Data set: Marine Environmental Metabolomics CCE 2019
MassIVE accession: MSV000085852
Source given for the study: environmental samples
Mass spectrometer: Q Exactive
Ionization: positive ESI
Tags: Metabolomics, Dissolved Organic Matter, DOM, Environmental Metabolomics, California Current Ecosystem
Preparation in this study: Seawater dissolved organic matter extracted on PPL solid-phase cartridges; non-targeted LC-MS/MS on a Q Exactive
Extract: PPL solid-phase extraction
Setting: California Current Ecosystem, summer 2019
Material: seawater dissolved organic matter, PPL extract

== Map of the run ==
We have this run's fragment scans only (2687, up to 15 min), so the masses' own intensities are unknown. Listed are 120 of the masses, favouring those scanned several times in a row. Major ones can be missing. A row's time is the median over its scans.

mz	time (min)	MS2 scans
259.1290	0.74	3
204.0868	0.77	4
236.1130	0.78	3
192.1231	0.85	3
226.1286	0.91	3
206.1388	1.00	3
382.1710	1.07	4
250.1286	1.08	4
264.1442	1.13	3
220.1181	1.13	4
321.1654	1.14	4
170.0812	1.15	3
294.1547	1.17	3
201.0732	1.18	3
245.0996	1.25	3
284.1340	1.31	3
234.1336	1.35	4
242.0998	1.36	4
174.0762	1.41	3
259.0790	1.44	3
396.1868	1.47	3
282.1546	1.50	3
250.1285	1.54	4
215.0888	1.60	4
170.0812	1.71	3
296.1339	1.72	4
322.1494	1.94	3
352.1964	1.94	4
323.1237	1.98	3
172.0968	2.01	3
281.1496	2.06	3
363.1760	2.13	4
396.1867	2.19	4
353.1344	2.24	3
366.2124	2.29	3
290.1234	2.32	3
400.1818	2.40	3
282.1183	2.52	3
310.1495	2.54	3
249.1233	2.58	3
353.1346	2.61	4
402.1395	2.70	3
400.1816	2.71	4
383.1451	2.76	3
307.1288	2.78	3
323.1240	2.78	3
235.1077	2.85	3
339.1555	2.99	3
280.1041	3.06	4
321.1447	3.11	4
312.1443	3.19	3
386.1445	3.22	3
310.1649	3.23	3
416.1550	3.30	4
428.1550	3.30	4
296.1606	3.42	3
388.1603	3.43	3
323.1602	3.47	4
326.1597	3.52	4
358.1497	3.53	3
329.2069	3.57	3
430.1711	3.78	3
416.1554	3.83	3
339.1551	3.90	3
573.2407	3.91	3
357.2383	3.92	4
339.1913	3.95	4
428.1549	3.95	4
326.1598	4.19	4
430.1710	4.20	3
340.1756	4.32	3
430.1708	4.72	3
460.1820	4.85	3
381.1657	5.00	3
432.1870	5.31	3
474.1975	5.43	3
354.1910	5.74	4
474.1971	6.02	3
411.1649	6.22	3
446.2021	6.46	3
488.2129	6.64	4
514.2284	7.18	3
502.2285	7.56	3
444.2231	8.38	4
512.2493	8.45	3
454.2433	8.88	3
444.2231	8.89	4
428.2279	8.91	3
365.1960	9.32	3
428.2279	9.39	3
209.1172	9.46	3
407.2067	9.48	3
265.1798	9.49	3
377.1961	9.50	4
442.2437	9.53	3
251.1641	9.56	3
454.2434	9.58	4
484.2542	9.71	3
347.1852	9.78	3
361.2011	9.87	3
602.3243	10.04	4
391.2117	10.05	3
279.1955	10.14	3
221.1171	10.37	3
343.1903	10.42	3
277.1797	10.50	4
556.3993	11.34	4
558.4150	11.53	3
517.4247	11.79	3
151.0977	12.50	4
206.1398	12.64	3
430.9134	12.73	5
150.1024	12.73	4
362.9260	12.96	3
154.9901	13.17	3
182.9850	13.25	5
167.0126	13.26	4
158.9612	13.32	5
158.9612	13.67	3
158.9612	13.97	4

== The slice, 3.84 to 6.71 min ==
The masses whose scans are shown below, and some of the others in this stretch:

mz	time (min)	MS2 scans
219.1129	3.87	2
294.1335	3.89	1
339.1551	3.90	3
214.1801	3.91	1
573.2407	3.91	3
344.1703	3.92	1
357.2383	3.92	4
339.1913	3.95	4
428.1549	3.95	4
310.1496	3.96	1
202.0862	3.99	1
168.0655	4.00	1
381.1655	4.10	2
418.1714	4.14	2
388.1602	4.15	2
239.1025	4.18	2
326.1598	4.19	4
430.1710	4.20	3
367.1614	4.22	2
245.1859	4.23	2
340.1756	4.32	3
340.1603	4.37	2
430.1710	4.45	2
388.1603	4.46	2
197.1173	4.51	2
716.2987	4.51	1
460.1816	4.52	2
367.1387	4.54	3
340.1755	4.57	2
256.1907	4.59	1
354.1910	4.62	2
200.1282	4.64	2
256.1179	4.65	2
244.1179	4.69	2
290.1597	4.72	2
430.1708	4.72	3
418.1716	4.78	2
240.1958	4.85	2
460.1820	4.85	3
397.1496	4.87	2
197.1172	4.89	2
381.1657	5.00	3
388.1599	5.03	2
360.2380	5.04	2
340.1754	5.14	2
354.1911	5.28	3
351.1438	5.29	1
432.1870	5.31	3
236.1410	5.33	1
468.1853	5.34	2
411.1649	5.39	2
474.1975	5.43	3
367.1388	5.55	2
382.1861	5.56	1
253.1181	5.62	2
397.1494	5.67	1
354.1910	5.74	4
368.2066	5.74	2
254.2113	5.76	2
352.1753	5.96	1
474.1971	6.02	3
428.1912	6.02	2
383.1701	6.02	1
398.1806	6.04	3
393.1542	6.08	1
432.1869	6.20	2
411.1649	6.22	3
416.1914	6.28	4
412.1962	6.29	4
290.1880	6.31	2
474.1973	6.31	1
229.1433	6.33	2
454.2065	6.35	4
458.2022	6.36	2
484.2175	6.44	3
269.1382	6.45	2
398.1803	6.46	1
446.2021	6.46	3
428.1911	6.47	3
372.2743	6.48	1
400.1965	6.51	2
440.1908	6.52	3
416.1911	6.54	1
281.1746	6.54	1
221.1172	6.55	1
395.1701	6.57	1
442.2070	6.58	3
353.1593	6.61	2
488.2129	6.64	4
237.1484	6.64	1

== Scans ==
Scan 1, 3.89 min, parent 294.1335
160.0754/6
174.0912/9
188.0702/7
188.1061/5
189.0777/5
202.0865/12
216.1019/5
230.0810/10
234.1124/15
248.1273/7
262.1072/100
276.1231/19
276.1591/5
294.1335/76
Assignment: Composition C15H20NO5+; not identified further.
Peak assignments: 294.1335 C15H20NO5+ precursor; 276.1231 C15H18NO4+ (H2O lost); 262.1072 C14H16NO4+ (CH4O lost); 234.1124 C13H16NO3+ (C2H4O2 lost); 230.0810 C13H12NO3+; 216.1019 C13H14NO2+ (C2H6O3 lost); 202.0865 C12H12NO2+ (C3H8O3 lost); 188.0702 C11H10NO2+; 174.0912 C11H12NO+; 160.0754 C10H10NO+

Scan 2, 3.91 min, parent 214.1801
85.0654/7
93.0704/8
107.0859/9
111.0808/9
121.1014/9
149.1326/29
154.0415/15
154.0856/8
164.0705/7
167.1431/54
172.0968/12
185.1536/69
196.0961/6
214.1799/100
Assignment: Composition C12H24NO2+; not identified further.
Peak assignments: 214.1799 C12H24NO2+ precursor; 185.1536 C11H21O2+ (CH3N lost); 167.1431 C11H19O+ (CH5NO lost); 149.1326 C11H17+; 121.1014 C9H13+; 111.0808 C7H11O+; 107.0859 C8H11+; 93.0704 C7H9+; 85.0654 C5H9O+

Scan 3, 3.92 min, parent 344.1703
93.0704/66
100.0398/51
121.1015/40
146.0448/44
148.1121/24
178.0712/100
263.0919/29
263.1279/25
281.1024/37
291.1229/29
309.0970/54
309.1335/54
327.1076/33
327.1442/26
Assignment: Composition C16H26NO7+; not identified further.
Peak assignments: 327.1442 C16H23O7+ (NH3 lost); 309.1335 C16H21O6+ (H2O + NH3 lost); 291.1229 C16H19O5+ (2 H2O + NH3 lost); 281.1024 C14H17O6+; 263.1279 C15H19O4+; 263.0919 C14H15O5+; 178.0712 C6H12NO5+; 121.1015 C9H13+; 93.0704 C7H9+

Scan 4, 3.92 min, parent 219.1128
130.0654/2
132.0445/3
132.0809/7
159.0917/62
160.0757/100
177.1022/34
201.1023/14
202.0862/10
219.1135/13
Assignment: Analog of C5:0 Serotonin (CCCCC(=O)NCCc1c[nH]c2ccc(O)cc12); mass difference -42.0470, -C3H6. 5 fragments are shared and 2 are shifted. Likely C12H14N2O2, observed as [M+H]+.
Peak assignments: 219.1135 C12H15N2O2+ precursor; 202.0862 C12H12NO2+ (NH3 lost); 201.1023 C12H13N2O+ (H2O lost); 177.1022 C10H13N2O+ (C2H2O lost); 160.0757 C10H10NO+ (C2H5NO lost); 159.0917 C10H11N2+ (C2H4O2 lost); 132.0809 C9H10N+ (C3H5NO2 lost); 132.0445 C8H6NO+ (C4H9NO lost)

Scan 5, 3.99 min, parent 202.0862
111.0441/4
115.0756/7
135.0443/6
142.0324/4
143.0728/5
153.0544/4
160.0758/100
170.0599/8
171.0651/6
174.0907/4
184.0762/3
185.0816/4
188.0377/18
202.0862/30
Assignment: Composition C12H12NO2+; not identified further.
Peak assignments: 202.0862 C12H12NO2+ precursor; 170.0599 C11H8NO+ (CH4O lost); 160.0758 C10H10NO+ (C2H2O lost); 135.0443 C8H7O2+ (C4H5N lost); 111.0441 C6H7O2+ (C6H5N lost)

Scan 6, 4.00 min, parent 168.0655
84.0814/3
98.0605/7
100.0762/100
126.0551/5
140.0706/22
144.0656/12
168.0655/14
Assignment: Composition C8H10NO3+; not identified further.
Peak assignments: 168.0655 C8H10NO3+ precursor; 140.0706 C7H10NO2+ (CO lost); 126.0551 C6H8NO2+ (C2H2O lost); 98.0605 C5H8NO+ (C3H2O2 lost)

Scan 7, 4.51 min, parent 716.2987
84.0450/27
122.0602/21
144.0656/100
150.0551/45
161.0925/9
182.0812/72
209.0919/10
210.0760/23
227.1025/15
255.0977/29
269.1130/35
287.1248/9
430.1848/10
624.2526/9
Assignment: Tentative composition C30H46N5O15+.
Peak assignments: 624.2526 C27H38N5O12+ (C3H8O3 lost); 287.1248 C12H19N2O6+; 269.1130 C12H17N2O5+; 255.0977 C11H15N2O5+; 227.1025 C10H15N2O4+; 210.0760 C10H12NO4+; 209.0919 C10H13N2O3+; 182.0812 C9H12NO3+; 161.0925 C6H13N2O3+; 150.0551 C8H8NO2+; 144.0656 C6H10NO3+; 122.0602 C7H8NO+; 84.0450 C4H6NO+

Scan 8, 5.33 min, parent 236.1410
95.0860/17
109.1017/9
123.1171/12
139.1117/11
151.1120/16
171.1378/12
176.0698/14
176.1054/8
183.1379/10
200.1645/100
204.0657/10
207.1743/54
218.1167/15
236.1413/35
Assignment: Precursor loses HCl to 200.1645. By mass alone: 151.1120 C10H15O+, 123.1171 C9H15+, 109.1017 C8H13+, 95.0860 C7H11+.

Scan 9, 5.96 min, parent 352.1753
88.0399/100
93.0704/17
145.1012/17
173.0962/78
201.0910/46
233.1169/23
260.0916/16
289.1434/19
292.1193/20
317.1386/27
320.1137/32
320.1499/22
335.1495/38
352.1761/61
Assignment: Composition C18H26NO6+; not identified further.
Peak assignments: 352.1761 C18H26NO6+ precursor; 335.1495 C18H23O6+ (NH3 lost); 320.1499 C17H22NO5+ (CH4O lost); 317.1386 C18H21O5+ (H2O + NH3 lost); 292.1193 C15H18NO5+ (C3H8O lost); 289.1434 C17H21O4+ (CH5NO2 lost); 233.1169 C14H17O3+; 201.0910 C13H13O2+; 173.0962 C12H13O+; 145.1012 C11H13+; 93.0704 C7H9+; 88.0399 C3H6NO2+

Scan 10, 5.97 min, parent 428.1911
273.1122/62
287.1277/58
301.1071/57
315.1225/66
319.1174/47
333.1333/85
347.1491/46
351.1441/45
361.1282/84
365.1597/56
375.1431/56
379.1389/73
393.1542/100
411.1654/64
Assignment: Likely formula C20H26O9 ([M+NH4]+, ion C20H30NO9+).
Peak assignments: 411.1654 C20H27O9+ (NH3 lost); 393.1542 C20H25O8+ (H2O + NH3 lost); 379.1389 C19H23O8+; 365.1597 C19H25O7+ (CH5NO2 lost); 361.1282 C19H21O7+; 351.1441 C18H23O7+ (C2H7NO2 lost); 347.1491 C19H23O6+; 333.1333 C18H21O6+; 319.1174 C17H19O6+; 315.1225 C18H19O5+; 301.1071 C17H17O5+; 287.1277 C17H19O4+

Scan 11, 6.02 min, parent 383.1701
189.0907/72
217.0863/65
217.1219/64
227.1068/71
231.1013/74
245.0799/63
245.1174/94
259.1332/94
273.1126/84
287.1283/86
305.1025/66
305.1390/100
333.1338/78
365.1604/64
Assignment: Likely formula C19H26O8 ([M+H]+, ion C19H27O8+).
Peak assignments: 365.1604 C19H25O7+ (H2O lost); 333.1338 C18H21O6+; 305.1390 C17H21O5+ (C2H6O3 lost); 305.1025 C16H17O6+; 287.1283 C17H19O4+; 273.1126 C16H17O4+; 259.1332 C16H19O3+; 245.1174 C15H17O3+; 231.1013 C14H15O3+; 217.0863 C13H13O3+; 189.0907 C12H13O2+

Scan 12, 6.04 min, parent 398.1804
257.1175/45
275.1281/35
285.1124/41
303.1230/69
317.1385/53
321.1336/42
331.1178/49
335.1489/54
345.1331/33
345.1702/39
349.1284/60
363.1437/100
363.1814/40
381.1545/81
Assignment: Composition C19H28NO8+; not identified further.
Peak assignments: 381.1545 C19H25O8+ (NH3 lost); 363.1437 C19H23O7+ (H2O + NH3 lost); 349.1284 C18H21O7+; 345.1331 C19H21O6+ (2 H2O + NH3 lost); 335.1489 C18H23O6+ (CH5NO2 lost); 331.1178 C18H19O6+; 321.1336 C17H21O6+ (C2H7NO2 lost); 317.1385 C18H21O5+; 303.1230 C17H19O5+; 285.1124 C17H17O4+; 275.1281 C16H19O4+; 257.1175 C16H17O3+

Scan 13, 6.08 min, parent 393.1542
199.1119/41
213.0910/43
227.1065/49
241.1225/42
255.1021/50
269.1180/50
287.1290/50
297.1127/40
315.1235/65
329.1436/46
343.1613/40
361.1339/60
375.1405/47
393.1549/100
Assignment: Composition C20H25O8+; not identified further.
Peak assignments: 393.1549 C20H25O8+ precursor; 315.1235 C18H19O5+ (C2H6O3 lost); 297.1127 C18H17O4+; 287.1290 C17H19O4+; 269.1180 C17H17O3+; 255.1021 C16H15O3+; 241.1225 C16H17O2+; 227.1065 C15H15O2+; 213.0910 C14H13O2+; 199.1119 C14H15O+

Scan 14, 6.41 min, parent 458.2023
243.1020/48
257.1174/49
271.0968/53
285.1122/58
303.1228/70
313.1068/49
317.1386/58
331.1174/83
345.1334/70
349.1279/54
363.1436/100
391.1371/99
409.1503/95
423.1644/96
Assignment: Likely formula C21H28O10 ([M+NH4]+, ion C21H32NO10+).
Peak assignments: 423.1644 C21H27O9+ (H2O + NH3 lost); 409.1503 C20H25O9+; 363.1436 C19H23O7+; 349.1279 C18H21O7+; 345.1334 C19H21O6+; 331.1174 C18H19O6+; 317.1386 C18H21O5+; 313.1068 C18H17O5+; 243.1020 C15H15O3+

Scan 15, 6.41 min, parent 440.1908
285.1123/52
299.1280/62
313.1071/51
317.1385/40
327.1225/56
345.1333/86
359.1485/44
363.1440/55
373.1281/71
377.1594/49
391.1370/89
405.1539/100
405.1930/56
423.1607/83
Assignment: Composition C21H30NO9+; not identified further.
Peak assignments: 405.1539 C21H25O8+ (H2O + NH3 lost); 377.1594 C20H25O7+ (CH5NO2 lost); 373.1281 C20H21O7+; 363.1440 C19H23O7+ (C2H7NO2 lost); 359.1485 C20H23O6+; 345.1333 C19H21O6+; 327.1225 C19H19O5+; 317.1385 C18H21O5+; 313.1071 C18H17O5+; 299.1280 C18H19O4+

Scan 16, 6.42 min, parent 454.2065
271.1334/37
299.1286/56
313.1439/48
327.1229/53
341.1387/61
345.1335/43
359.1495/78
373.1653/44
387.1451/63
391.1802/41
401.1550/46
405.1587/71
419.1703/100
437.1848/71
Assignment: Likely formula C22H28O9 ([M+NH4]+, ion C22H32NO9+).
Peak assignments: 419.1703 C22H27O8+ (H2O + NH3 lost); 387.1451 C21H23O7+; 373.1653 C21H25O6+; 359.1495 C20H23O6+; 345.1335 C19H21O6+; 341.1387 C20H21O5+; 327.1229 C19H19O5+; 313.1439 C19H21O4+; 271.1334 C17H19O3+

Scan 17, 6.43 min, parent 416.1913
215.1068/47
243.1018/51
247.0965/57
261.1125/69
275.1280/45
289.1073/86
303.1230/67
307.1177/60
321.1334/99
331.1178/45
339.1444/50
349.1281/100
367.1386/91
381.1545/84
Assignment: Likely formula C19H26O9 ([M+NH4]+, ion C19H30NO9+).
Peak assignments: 381.1545 C19H25O8+ (H2O + NH3 lost); 367.1386 C18H23O8+; 349.1281 C18H21O7+; 339.1444 C17H23O7+ (C2H7NO2 lost); 331.1178 C18H19O6+; 321.1334 C17H21O6+; 307.1177 C16H19O6+; 303.1230 C17H19O5+; 289.1073 C16H17O5+; 275.1280 C16H19O4+; 215.1068 C14H15O2+

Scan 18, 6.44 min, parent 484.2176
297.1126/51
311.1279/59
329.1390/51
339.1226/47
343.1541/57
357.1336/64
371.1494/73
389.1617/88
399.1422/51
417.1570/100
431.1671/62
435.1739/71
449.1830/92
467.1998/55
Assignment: Composition C23H34NO10+; not identified further.
Peak assignments: 449.1830 C23H29O9+ (H2O + NH3 lost); 417.1570 C22H25O8+; 389.1617 C21H25O7+; 371.1494 C21H23O6+; 357.1336 C20H21O6+; 343.1541 C20H23O5+; 339.1226 C20H19O5+

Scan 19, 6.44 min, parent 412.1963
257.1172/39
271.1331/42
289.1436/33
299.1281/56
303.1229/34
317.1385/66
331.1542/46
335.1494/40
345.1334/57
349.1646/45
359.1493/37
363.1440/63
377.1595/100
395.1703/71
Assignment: Likely formula C20H26O8 ([M+NH4]+, ion C20H30NO8+).
Peak assignments: 395.1703 C20H27O8+ (NH3 lost); 377.1595 C20H25O7+ (H2O + NH3 lost); 363.1440 C19H23O7+; 359.1493 C20H23O6+ (2 H2O + NH3 lost); 349.1646 C19H25O6+ (CH5NO2 lost); 345.1334 C19H21O6+; 335.1494 C18H23O6+ (C2H7NO2 lost); 331.1542 C19H23O5+; 317.1385 C18H21O5+; 303.1229 C17H19O5+; 299.1281 C18H19O4+; 289.1436 C17H21O4+; 271.1331 C17H19O3+

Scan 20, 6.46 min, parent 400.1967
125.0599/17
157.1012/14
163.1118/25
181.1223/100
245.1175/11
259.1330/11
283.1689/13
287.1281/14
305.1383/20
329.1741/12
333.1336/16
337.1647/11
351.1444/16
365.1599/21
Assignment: Likely formula C19H26O8 ([M+NH4]+, ion C19H30NO8+).
Peak assignments: 365.1599 C19H25O7+ (H2O + NH3 lost); 351.1444 C18H23O7+; 337.1647 C18H25O6+ (CH5NO2 lost); 333.1336 C18H21O6+; 305.1383 C17H21O5+; 287.1281 C17H19O4+; 259.1330 C16H19O3+; 181.1223 C11H17O2+; 163.1118 C11H15O+; 157.1012 C12H13+; 125.0599 C7H9O2+

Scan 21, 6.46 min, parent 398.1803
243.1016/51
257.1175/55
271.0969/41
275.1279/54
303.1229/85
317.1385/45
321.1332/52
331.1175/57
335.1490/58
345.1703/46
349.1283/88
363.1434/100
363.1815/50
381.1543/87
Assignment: Composition C19H28NO8+; not identified further.
Peak assignments: 381.1543 C19H25O8+ (NH3 lost); 363.1434 C19H23O7+ (H2O + NH3 lost); 349.1283 C18H21O7+; 335.1490 C18H23O6+ (CH5NO2 lost); 331.1175 C18H19O6+; 321.1332 C17H21O6+ (C2H7NO2 lost); 317.1385 C18H21O5+; 303.1229 C17H19O5+; 275.1279 C16H19O4+; 271.0969 C16H15O4+; 257.1175 C16H17O3+

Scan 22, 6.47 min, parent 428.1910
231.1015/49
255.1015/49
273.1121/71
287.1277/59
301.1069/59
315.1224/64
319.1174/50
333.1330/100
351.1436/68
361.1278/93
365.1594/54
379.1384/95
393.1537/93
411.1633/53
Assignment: Likely formula C20H26O9 ([M+NH4]+, ion C20H30NO9+).
Peak assignments: 379.1384 C19H23O8+; 365.1594 C19H25O7+ (CH5NO2 lost); 361.1278 C19H21O7+; 351.1436 C18H23O7+ (C2H7NO2 lost); 333.1330 C18H21O6+; 319.1174 C17H19O6+; 315.1224 C18H19O5+; 301.1069 C17H17O5+; 287.1277 C17H19O4+; 231.1015 C14H15O3+

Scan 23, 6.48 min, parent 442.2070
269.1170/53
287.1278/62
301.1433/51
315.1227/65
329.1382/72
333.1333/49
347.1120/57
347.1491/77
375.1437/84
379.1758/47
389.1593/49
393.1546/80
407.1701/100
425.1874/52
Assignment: Likely formula C21H28O9 ([M+NH4]+, ion C21H32NO9+).
Peak assignments: 407.1701 C21H27O8+ (H2O + NH3 lost); 393.1546 C20H25O8+; 389.1593 C21H25O7+ (2 H2O + NH3 lost); 379.1758 C20H27O7+ (CH5NO2 lost); 375.1437 C20H23O7+; 347.1491 C19H23O6+; 347.1120 C18H19O7+; 333.1333 C18H21O6+; 329.1382 C19H21O5+; 315.1227 C18H19O5+; 301.1433 C18H21O4+

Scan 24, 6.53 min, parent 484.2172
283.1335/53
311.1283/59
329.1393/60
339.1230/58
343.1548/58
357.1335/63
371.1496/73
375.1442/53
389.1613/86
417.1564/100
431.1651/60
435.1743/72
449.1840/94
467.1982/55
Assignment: Composition C23H34NO10+; not identified further.
Peak assignments: 449.1840 C23H29O9+ (H2O + NH3 lost); 417.1564 C22H25O8+; 389.1613 C21H25O7+; 375.1442 C20H23O7+; 371.1496 C21H23O6+; 357.1335 C20H21O6+; 343.1548 C20H23O5+; 339.1230 C20H19O5+

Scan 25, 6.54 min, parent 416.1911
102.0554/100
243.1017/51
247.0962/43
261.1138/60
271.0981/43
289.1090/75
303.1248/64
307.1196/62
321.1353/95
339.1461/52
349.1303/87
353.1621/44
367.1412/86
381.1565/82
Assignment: Composition C19H30NO9+; not identified further.
Peak assignments: 381.1565 C19H25O8+ (H2O + NH3 lost); 367.1412 C18H23O8+; 353.1621 C18H25O7+ (CH5NO2 lost); 349.1303 C18H21O7+; 339.1461 C17H23O7+ (C2H7NO2 lost); 321.1353 C17H21O6+; 307.1196 C16H19O6+; 303.1248 C17H19O5+; 289.1090 C16H17O5+; 271.0981 C16H15O4+

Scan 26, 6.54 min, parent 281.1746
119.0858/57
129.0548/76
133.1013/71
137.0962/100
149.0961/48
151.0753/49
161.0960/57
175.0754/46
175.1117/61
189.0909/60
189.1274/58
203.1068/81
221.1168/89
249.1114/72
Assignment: Composition C16H25O4+; not identified further.
Peak assignments: 203.1068 C13H15O2+; 189.1274 C13H17O+ (C3H8O3 lost); 175.1117 C12H15O+; 161.0960 C11H13O+; 151.0753 C9H11O2+; 149.0961 C10H13O+; 137.0962 C9H13O+; 133.1013 C10H13+; 129.0548 C6H9O3+; 119.0858 C9H11+

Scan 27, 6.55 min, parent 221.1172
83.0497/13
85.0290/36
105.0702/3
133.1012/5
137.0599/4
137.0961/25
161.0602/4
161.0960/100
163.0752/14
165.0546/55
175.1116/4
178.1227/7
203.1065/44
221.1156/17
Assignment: Composition C13H17O3+; not identified further.
Peak assignments: 221.1156 C13H17O3+ precursor; 203.1065 C13H15O2+ (H2O lost); 165.0546 C9H9O3+ (C4H8 lost); 163.0752 C10H11O2+ (C3H6O lost); 161.0960 C11H13O+ (C2H4O2 lost); 137.0961 C9H13O+ (C4H4O2 lost); 133.1012 C10H13+ (C3H4O3 lost); 85.0290 C4H5O2+; 83.0497 C5H7O+

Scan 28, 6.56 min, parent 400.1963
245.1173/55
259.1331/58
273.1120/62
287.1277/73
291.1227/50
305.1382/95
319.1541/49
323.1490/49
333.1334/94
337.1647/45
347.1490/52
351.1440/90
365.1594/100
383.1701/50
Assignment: Likely formula C19H26O8 ([M+NH4]+, ion C19H30NO8+).
Peak assignments: 383.1701 C19H27O8+ (NH3 lost); 365.1594 C19H25O7+ (H2O + NH3 lost); 351.1440 C18H23O7+; 347.1490 C19H23O6+ (2 H2O + NH3 lost); 337.1647 C18H25O6+ (CH5NO2 lost); 333.1334 C18H21O6+; 323.1490 C17H23O6+ (C2H7NO2 lost); 319.1541 C18H23O5+; 305.1382 C17H21O5+; 291.1227 C16H19O5+; 287.1277 C17H19O4+; 273.1120 C16H17O4+; 259.1331 C16H19O3+

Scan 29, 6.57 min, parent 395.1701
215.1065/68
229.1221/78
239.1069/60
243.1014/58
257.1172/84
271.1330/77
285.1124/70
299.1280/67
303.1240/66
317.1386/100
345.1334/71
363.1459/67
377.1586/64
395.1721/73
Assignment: Composition C20H27O8+; not identified further.
Peak assignments: 395.1721 C20H27O8+ precursor; 363.1459 C19H23O7+ (CH4O lost); 345.1334 C19H21O6+; 317.1386 C18H21O5+ (C2H6O3 lost); 303.1240 C17H19O5+ (C3H8O3 lost); 299.1280 C18H19O4+; 285.1124 C17H17O4+; 271.1330 C17H19O3+; 257.1172 C16H17O3+; 243.1014 C15H15O3+; 229.1221 C15H17O2+; 215.1065 C14H15O2+

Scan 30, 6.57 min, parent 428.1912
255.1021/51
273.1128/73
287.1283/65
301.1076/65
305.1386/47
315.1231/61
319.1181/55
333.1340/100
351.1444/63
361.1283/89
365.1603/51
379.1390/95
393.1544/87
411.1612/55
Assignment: Likely formula C20H26O9 ([M+NH4]+, ion C20H30NO9+).
Peak assignments: 393.1544 C20H25O8+ (H2O + NH3 lost); 379.1390 C19H23O8+; 365.1603 C19H25O7+ (CH5NO2 lost); 361.1283 C19H21O7+; 351.1444 C18H23O7+ (C2H7NO2 lost); 333.1340 C18H21O6+; 319.1181 C17H19O6+; 315.1231 C18H19O5+; 305.1386 C17H21O5+; 301.1076 C17H17O5+; 287.1283 C17H19O4+

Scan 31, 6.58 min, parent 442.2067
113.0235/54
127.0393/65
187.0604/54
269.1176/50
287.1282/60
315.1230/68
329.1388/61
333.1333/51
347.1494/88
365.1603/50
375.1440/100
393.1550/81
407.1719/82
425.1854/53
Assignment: Likely formula C21H28O9 ([M+NH4]+, ion C21H32NO9+).
Peak assignments: 407.1719 C21H27O8+ (H2O + NH3 lost); 393.1550 C20H25O8+; 375.1440 C20H23O7+; 365.1603 C19H25O7+ (C2H7NO2 lost); 347.1494 C19H23O6+; 333.1333 C18H21O6+; 329.1388 C19H21O5+; 315.1230 C18H19O5+; 187.0604 C8H11O5+; 127.0393 C6H7O3+; 113.0235 C5H5O3+

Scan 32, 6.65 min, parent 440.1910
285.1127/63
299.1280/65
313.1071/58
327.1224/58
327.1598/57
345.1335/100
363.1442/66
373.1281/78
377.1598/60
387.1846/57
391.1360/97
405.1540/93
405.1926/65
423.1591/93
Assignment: Composition C21H30NO9+; not identified further.
Peak assignments: 405.1540 C21H25O8+ (H2O + NH3 lost); 377.1598 C20H25O7+ (CH5NO2 lost); 373.1281 C20H21O7+; 363.1442 C19H23O7+ (C2H7NO2 lost); 345.1335 C19H21O6+; 327.1598 C20H23O4+; 327.1224 C19H19O5+; 313.1071 C18H17O5+; 299.1280 C18H19O4+

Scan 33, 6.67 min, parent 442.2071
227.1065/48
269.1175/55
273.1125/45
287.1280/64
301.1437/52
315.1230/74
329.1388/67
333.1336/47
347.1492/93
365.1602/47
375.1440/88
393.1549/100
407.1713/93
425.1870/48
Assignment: Likely formula C21H28O9 ([M+NH4]+, ion C21H32NO9+).
Peak assignments: 407.1713 C21H27O8+ (H2O + NH3 lost); 393.1549 C20H25O8+; 375.1440 C20H23O7+; 365.1602 C19H25O7+ (C2H7NO2 lost); 347.1492 C19H23O6+; 333.1336 C18H21O6+; 329.1388 C19H21O5+; 315.1230 C18H19O5+; 301.1437 C18H21O4+; 227.1065 C15H15O2+

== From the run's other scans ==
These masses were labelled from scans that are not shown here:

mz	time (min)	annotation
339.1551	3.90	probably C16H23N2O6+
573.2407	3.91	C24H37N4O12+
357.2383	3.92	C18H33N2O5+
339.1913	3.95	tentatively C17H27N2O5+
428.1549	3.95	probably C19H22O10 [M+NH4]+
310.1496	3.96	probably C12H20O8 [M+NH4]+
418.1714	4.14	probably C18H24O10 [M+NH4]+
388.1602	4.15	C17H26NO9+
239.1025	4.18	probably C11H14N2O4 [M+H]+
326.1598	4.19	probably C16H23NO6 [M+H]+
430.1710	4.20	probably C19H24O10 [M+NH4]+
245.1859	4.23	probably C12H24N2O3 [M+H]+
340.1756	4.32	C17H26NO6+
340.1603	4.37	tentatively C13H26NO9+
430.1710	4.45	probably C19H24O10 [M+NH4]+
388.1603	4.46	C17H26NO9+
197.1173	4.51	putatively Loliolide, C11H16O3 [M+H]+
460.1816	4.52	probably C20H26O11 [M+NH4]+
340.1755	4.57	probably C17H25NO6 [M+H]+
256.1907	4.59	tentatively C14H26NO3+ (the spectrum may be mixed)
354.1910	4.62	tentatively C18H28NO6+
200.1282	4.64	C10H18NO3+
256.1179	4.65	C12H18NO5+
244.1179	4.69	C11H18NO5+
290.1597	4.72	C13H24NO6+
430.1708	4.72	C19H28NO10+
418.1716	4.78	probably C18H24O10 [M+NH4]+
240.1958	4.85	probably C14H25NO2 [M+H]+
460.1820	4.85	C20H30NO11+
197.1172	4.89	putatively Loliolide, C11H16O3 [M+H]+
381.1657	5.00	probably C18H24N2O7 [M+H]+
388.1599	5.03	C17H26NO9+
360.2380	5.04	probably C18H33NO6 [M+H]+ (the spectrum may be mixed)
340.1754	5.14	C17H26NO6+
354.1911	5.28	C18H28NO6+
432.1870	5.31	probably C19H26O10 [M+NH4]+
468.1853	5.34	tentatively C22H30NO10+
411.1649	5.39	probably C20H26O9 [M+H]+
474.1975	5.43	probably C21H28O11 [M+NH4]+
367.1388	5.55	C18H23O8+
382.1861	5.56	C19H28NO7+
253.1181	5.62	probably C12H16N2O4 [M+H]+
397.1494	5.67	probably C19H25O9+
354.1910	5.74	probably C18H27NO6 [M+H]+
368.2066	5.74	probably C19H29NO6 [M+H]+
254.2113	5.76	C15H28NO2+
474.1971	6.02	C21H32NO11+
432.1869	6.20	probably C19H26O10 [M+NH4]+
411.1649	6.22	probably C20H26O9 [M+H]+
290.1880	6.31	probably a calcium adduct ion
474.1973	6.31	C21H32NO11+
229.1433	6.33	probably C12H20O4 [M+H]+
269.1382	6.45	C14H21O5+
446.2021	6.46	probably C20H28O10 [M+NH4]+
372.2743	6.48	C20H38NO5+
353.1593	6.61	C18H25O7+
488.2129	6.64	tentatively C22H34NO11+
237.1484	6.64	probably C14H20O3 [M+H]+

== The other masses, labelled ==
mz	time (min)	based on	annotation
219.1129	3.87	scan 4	probably C12H14N2O2 [M+H]+
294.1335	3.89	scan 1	C15H20NO5+
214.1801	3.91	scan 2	C12H24NO2+
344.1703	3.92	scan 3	C16H26NO7+
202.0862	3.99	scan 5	C12H12NO2+
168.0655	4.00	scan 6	C8H10NO3+
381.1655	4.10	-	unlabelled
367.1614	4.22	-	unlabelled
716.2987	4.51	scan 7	tentatively C30H46N5O15+
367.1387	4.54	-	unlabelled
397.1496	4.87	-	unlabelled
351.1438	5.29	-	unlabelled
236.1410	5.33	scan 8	unlabelled
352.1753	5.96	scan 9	C18H26NO6+
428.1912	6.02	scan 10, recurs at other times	probably C20H26O9 [M+NH4]+ (perhaps background, or a peak's tail)
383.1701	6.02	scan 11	probably C19H26O8 [M+H]+
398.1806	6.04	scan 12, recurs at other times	C19H28NO8+ (perhaps background, or a peak's tail)
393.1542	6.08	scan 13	C20H25O8+
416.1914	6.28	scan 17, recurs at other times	probably C19H26O9 [M+NH4]+ (perhaps background, or a peak's tail)
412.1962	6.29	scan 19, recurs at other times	probably C20H26O8 [M+NH4]+ (perhaps background, or a peak's tail)
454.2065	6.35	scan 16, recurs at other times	probably C22H28O9 [M+NH4]+ (perhaps background, or a peak's tail)
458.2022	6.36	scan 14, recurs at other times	probably C21H28O10 [M+NH4]+ (perhaps background, or a peak's tail)
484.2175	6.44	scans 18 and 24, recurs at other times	C23H34NO10+ (perhaps background, or a peak's tail)
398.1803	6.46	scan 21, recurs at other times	C19H28NO8+ (perhaps background, or a peak's tail)
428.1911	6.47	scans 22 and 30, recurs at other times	probably C20H26O9 [M+NH4]+ (perhaps background, or a peak's tail)
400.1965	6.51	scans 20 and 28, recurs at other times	probably C19H26O8 [M+NH4]+ (perhaps background, or a peak's tail)
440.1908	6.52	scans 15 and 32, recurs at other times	C21H30NO9+ (perhaps background, or a peak's tail)
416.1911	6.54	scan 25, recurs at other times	C19H30NO9+ (perhaps background, or a peak's tail)
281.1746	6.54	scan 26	C16H25O4+
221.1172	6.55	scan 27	C13H17O3+
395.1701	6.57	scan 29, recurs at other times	C20H27O8+ (perhaps background, or a peak's tail)
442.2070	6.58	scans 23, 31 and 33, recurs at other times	probably C21H28O9 [M+NH4]+ (perhaps background, or a peak's tail)